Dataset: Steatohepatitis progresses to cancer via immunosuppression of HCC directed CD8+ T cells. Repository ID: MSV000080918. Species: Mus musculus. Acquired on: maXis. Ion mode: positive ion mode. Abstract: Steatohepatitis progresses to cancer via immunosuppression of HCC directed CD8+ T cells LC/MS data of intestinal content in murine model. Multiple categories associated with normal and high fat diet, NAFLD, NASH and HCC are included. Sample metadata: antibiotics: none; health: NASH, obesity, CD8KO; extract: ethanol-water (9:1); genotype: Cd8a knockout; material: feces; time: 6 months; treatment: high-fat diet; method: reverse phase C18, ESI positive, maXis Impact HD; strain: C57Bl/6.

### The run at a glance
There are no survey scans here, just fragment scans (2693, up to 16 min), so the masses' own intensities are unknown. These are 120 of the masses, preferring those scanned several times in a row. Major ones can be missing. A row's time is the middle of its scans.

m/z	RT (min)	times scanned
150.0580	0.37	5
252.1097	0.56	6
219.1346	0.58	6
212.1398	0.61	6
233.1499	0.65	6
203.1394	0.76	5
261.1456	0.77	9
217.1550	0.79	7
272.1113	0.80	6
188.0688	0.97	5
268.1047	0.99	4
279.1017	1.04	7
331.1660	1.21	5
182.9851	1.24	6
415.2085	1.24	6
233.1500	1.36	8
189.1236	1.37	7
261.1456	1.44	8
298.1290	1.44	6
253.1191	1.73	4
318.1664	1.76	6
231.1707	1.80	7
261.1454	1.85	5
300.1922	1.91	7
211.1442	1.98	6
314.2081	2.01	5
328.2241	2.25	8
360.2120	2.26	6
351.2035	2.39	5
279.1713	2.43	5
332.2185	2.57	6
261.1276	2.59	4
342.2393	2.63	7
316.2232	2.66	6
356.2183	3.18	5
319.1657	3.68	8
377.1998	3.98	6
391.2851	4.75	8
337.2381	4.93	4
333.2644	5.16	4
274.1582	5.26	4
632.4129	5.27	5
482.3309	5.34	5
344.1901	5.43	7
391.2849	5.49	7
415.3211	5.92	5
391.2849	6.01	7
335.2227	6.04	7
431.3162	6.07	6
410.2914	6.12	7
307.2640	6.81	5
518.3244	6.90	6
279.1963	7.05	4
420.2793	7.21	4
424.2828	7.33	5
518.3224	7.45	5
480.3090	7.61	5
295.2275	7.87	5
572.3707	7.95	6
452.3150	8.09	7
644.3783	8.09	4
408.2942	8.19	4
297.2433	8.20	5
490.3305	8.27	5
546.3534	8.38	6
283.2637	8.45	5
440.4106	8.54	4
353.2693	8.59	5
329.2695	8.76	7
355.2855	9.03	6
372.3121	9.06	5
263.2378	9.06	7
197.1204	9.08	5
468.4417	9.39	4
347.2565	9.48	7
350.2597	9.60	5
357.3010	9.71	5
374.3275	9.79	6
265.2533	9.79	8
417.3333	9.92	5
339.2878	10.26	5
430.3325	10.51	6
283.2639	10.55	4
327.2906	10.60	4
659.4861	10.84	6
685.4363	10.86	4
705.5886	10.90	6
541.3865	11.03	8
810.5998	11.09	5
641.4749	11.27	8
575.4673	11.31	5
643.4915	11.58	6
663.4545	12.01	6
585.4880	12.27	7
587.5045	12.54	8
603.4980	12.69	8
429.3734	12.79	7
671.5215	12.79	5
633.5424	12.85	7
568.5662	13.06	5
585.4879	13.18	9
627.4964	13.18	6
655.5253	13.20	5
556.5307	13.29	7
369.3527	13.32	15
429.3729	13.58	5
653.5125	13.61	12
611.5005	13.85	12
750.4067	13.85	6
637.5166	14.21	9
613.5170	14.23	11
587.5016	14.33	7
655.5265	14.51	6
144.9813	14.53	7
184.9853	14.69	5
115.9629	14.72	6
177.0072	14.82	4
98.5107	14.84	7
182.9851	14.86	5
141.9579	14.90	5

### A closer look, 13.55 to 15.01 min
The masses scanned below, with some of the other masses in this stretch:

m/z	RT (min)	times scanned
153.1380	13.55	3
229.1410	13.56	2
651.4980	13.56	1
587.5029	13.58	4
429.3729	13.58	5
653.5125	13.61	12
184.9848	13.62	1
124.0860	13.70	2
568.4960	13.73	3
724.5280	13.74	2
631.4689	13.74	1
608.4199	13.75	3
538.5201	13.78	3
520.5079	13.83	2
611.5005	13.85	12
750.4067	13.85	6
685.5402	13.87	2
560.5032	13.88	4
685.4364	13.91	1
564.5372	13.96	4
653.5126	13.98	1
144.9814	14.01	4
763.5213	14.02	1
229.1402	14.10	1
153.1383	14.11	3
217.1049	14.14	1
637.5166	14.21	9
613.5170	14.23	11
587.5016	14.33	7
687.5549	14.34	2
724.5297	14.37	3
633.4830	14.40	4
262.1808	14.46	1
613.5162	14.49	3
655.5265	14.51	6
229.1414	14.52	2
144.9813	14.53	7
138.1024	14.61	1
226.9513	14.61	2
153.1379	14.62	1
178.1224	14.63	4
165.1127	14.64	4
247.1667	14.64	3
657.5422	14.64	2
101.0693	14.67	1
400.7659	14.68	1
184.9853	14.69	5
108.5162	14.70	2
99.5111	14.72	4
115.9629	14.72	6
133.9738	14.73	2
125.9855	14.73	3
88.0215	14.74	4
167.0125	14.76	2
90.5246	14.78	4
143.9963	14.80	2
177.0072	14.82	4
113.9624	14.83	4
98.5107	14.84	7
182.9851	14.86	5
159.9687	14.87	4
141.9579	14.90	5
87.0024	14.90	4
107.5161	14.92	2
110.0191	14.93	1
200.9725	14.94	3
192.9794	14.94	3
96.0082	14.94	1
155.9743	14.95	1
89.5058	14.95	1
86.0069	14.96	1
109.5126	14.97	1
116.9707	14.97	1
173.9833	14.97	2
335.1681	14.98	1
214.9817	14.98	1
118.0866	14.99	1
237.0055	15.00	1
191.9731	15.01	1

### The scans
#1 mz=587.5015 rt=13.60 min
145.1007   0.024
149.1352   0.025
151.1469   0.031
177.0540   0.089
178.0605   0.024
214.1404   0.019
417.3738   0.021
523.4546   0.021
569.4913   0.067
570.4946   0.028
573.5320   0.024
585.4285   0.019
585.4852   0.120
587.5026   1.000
Tentative composition C38H67O4+. A better scan would help confirm this.

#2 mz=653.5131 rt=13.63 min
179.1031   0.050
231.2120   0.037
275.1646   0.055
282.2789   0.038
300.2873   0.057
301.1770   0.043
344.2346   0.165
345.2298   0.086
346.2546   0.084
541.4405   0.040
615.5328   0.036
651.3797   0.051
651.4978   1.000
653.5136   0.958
Tentative composition C40H70NaO5+. Another ion of the same compound would help confirm this.

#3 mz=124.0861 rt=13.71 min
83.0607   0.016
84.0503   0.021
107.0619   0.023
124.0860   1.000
Ion formula C6H10N3+; adduct and structure open. A better scan would help confirm this.

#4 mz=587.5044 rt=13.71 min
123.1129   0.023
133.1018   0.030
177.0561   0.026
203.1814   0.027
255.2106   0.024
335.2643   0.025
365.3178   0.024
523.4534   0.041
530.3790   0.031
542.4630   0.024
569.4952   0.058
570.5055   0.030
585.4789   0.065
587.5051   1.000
Tentative composition C38H67O4+. A better scan would help confirm this.

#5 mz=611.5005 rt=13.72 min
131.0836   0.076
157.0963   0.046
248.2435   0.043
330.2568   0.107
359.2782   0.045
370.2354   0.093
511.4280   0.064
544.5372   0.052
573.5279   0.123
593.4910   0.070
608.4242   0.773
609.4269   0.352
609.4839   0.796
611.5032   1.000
Tentative composition C40H67O4+. A better scan would help confirm this.

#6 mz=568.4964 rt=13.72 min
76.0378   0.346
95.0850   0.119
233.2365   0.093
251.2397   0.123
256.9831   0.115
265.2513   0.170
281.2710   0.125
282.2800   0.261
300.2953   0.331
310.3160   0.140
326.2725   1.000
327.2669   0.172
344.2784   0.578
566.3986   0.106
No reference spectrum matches. Formula: undetermined. Fragments with one fitting formula: 95.0850 C7H11+.

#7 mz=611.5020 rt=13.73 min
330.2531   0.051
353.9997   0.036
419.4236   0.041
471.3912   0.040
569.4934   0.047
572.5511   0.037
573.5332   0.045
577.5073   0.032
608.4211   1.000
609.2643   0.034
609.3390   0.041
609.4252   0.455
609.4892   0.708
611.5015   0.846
Tentative composition C40H67O4+. A better scan would help confirm this.

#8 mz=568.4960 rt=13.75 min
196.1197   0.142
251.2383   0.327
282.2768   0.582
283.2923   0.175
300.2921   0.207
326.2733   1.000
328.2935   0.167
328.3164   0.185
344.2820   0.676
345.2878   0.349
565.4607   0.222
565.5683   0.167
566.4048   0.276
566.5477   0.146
Tentative composition C34H66NO5+.

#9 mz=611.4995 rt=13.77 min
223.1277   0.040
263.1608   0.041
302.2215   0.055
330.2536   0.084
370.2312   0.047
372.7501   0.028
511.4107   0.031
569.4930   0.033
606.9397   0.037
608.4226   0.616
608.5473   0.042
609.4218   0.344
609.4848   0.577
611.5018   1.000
Tentative composition C40H67O4+. A better scan would help confirm this.

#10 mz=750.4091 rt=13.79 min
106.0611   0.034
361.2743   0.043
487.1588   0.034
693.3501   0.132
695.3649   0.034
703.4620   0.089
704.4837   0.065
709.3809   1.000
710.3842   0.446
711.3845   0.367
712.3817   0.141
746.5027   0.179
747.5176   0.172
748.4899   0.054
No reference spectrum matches. Formula: undetermined.

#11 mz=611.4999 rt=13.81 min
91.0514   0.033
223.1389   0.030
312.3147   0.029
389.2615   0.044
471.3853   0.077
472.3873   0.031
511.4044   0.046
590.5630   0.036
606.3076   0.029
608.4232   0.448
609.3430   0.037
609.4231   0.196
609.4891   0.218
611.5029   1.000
Tentative composition C40H67O4+. A better scan would help confirm this.

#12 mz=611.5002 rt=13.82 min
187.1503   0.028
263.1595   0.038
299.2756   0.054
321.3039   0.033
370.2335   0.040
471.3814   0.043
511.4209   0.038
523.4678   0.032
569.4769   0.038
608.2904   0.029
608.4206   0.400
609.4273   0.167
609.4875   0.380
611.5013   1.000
Tentative composition C40H67O4+. A better scan would help confirm this.

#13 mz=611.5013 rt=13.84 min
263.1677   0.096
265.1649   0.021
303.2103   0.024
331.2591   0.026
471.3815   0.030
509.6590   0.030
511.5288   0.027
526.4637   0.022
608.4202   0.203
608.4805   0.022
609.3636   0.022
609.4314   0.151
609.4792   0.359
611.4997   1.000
Tentative composition C40H67O4+. A better scan would help confirm this.

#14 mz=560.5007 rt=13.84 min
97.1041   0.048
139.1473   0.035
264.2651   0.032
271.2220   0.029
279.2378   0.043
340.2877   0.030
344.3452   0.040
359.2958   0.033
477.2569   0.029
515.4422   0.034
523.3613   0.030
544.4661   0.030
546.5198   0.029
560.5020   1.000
Ion formula C36H66NO3+; adduct and structure open. A better scan would help confirm this.

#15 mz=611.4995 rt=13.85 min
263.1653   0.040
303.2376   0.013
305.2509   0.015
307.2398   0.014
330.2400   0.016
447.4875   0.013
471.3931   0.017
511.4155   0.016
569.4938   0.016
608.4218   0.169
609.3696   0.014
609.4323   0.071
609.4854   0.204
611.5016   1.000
Tentative composition C40H67O4+. A better scan would help confirm this.

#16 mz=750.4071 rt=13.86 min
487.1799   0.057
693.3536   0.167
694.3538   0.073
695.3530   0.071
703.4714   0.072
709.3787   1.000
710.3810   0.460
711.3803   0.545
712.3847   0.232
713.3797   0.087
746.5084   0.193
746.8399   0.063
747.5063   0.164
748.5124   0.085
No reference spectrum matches. Tentative formulas, best first: C39H60NO13+, score 0.15.

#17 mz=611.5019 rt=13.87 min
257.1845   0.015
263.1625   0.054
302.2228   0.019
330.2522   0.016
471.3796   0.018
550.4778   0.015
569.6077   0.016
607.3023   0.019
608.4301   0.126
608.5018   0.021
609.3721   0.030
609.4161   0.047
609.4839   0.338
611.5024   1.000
Tentative composition C40H67O4+. A better scan would help confirm this.

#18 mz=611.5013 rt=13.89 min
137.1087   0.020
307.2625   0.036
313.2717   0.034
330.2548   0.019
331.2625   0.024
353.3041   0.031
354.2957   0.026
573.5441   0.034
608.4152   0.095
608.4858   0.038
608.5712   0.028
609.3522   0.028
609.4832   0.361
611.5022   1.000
Tentative composition C40H67O4+. A better scan would help confirm this.

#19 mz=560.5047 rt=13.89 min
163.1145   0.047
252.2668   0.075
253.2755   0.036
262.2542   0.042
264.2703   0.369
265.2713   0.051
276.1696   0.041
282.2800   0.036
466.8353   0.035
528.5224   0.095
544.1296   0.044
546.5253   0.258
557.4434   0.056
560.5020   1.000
Ion formula C36H66NO3+; adduct and structure open.

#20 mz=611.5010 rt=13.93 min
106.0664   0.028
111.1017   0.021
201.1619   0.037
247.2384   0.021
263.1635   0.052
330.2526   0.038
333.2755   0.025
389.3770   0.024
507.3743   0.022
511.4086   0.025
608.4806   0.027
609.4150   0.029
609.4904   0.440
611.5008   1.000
Tentative composition C40H67O4+. A better scan would help confirm this.

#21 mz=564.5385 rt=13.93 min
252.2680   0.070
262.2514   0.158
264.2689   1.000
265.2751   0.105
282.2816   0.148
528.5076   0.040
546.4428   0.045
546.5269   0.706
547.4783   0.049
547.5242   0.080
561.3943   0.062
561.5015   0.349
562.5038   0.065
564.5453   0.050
Ion formula C36H70NO3+; adduct and structure open. A better scan would help confirm this.

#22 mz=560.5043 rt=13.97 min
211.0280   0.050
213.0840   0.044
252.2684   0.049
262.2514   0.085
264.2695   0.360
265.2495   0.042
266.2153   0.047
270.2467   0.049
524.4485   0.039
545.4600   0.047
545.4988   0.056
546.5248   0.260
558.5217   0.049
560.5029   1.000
Ion formula C36H66NO3+; adduct and structure open.

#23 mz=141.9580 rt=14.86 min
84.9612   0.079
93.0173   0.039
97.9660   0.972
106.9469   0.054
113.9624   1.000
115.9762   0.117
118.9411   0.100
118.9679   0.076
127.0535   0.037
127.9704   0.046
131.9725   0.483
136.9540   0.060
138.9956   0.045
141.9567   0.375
Likely inorganic or metal-containing ion.

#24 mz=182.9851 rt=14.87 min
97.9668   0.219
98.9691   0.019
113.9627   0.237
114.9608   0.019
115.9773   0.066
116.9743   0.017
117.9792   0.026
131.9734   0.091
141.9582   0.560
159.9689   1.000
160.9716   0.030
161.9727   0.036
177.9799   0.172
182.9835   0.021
Likely inorganic or metal-containing ion.

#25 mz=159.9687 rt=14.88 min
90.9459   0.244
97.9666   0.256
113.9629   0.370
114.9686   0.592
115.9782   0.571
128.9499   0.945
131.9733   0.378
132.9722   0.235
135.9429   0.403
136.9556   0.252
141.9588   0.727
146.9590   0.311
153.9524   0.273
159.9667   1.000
Likely inorganic or metal-containing ion. A better scan would help confirm this.

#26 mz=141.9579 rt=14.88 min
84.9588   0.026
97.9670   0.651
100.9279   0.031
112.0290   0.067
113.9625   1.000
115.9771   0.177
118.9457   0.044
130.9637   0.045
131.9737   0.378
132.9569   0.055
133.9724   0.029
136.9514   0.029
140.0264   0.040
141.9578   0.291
Likely inorganic or metal-containing ion.

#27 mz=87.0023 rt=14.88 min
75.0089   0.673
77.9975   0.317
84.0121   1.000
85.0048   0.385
Likely inorganic or metal-containing ion. A better scan would help confirm this.

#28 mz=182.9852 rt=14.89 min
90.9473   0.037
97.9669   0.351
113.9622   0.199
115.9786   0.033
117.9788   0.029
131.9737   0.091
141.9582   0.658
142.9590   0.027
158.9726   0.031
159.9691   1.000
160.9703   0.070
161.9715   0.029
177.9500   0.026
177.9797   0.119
Likely inorganic or metal-containing ion.

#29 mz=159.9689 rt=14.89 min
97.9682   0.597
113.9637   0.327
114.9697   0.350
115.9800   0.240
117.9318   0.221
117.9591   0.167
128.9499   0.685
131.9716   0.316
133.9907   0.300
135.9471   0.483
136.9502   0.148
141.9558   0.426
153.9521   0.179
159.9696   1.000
Likely inorganic or metal-containing ion.

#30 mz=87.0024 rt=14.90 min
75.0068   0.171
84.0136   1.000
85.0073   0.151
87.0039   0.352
Likely inorganic or metal-containing ion. A better scan would help confirm this.

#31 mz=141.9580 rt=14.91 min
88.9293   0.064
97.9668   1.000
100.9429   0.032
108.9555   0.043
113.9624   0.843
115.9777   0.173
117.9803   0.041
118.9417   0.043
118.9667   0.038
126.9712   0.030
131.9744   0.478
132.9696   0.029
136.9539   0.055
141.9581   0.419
Likely inorganic or metal-containing ion.

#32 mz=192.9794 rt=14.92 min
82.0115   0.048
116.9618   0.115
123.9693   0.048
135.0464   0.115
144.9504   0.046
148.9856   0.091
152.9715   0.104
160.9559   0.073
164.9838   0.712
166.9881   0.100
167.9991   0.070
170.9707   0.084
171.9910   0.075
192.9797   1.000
Tentative composition C5H5O6S+. A better scan would help confirm this.

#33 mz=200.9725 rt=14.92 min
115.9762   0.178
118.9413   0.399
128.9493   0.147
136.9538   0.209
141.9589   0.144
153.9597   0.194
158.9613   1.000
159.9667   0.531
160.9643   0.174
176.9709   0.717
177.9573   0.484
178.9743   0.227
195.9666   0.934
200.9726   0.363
Likely inorganic or metal-containing ion.

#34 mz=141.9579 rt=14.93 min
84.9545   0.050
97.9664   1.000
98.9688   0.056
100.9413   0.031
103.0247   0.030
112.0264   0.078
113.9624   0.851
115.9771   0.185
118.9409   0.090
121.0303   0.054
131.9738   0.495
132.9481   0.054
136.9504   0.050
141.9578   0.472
Likely inorganic or metal-containing ion.

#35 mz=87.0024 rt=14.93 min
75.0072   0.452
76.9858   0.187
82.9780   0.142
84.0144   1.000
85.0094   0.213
Likely inorganic or metal-containing ion. A better scan would help confirm this.

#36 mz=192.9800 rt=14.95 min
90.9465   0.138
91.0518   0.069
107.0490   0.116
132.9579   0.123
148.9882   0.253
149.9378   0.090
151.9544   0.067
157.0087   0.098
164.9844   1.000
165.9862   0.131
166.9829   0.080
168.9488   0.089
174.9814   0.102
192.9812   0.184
Tentative composition C5H5O6S+. A better scan would help confirm this.
Fragment ions:
  m/z 132.9579 C3HO4S+ (C2H4O2 lost)
  m/z 164.9844 C4H5O5S+ (CO lost)
  m/z 192.9812 C5H5O6S+ (precursor)

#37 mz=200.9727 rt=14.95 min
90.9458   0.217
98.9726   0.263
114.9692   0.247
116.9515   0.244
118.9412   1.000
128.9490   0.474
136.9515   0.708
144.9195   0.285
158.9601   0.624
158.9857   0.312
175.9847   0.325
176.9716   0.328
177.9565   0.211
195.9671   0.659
Likely inorganic or metal-containing ion.

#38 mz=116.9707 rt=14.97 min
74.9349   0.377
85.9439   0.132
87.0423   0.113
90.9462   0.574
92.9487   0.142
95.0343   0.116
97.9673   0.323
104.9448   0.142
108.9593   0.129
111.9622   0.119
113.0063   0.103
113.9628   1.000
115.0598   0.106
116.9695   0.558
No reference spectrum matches. Formula: undetermined.

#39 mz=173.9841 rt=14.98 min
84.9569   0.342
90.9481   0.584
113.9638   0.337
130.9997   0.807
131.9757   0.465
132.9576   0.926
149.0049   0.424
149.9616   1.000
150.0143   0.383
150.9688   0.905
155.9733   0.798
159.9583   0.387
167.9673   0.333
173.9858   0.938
Likely inorganic or metal-containing ion. A better scan would help confirm this.

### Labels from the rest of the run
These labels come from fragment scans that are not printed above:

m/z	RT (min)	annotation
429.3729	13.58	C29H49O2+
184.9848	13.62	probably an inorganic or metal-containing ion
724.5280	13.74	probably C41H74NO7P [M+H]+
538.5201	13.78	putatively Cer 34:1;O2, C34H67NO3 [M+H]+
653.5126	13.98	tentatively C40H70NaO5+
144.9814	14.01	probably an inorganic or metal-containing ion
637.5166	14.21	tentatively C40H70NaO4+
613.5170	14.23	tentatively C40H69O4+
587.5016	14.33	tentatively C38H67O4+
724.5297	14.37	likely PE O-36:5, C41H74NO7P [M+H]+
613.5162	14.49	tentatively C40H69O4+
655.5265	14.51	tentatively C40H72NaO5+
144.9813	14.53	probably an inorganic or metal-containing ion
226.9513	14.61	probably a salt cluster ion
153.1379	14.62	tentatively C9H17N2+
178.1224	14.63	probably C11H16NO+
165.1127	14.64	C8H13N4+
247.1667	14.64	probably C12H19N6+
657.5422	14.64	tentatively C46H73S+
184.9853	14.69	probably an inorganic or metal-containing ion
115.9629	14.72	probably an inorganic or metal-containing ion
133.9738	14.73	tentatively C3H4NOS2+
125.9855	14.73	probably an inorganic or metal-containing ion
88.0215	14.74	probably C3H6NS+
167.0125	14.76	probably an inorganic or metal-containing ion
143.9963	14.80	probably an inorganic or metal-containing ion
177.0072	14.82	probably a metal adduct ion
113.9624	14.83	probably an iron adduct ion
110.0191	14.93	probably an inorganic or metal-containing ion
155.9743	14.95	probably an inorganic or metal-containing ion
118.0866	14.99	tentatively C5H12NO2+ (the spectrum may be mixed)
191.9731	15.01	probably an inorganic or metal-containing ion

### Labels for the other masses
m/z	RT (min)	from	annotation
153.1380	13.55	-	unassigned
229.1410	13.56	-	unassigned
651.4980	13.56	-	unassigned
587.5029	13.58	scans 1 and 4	tentatively C38H67O4+
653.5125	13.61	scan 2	tentatively C40H70NaO5+
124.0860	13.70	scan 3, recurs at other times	probably C6H10N3+ (perhaps background, or a peak's tail)
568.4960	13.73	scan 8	tentatively C34H66NO5+
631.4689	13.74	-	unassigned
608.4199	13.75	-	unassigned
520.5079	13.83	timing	probably [M+H-H2O]+ of the molecule that gives 538.5201 (putatively Cer 34:1;O2)
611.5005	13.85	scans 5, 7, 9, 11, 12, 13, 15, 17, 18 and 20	tentatively C40H67O4+
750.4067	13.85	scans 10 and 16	unassigned
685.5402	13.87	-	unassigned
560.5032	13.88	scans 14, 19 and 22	probably C36H66NO3+
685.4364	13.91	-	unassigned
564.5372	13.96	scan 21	probably C36H70NO3+
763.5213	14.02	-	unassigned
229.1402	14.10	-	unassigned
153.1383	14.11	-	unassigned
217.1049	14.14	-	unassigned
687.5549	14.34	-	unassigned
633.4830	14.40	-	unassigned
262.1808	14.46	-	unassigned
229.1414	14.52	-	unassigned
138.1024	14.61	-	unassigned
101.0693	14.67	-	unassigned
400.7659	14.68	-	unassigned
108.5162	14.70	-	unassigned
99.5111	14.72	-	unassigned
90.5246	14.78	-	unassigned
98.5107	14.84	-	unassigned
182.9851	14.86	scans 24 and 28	probably an inorganic or metal-containing ion
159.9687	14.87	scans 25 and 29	probably an inorganic or metal-containing ion
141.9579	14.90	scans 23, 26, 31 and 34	probably an inorganic or metal-containing ion
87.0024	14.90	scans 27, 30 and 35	probably an inorganic or metal-containing ion
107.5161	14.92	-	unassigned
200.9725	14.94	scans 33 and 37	probably an inorganic or metal-containing ion
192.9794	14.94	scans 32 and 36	tentatively C5H5O6S+
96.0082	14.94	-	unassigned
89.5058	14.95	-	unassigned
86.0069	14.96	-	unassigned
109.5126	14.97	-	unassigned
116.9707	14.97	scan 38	unassigned
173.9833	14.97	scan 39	probably an inorganic or metal-containing ion
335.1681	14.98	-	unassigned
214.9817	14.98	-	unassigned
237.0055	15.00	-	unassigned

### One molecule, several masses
- At 13.78 min, 2 masses probably come from one molecule, putatively Cer 34:1;O2 (C34H67NO3): 538.5201 [M+H]+ and 520.5079 [M+H-H2O]+.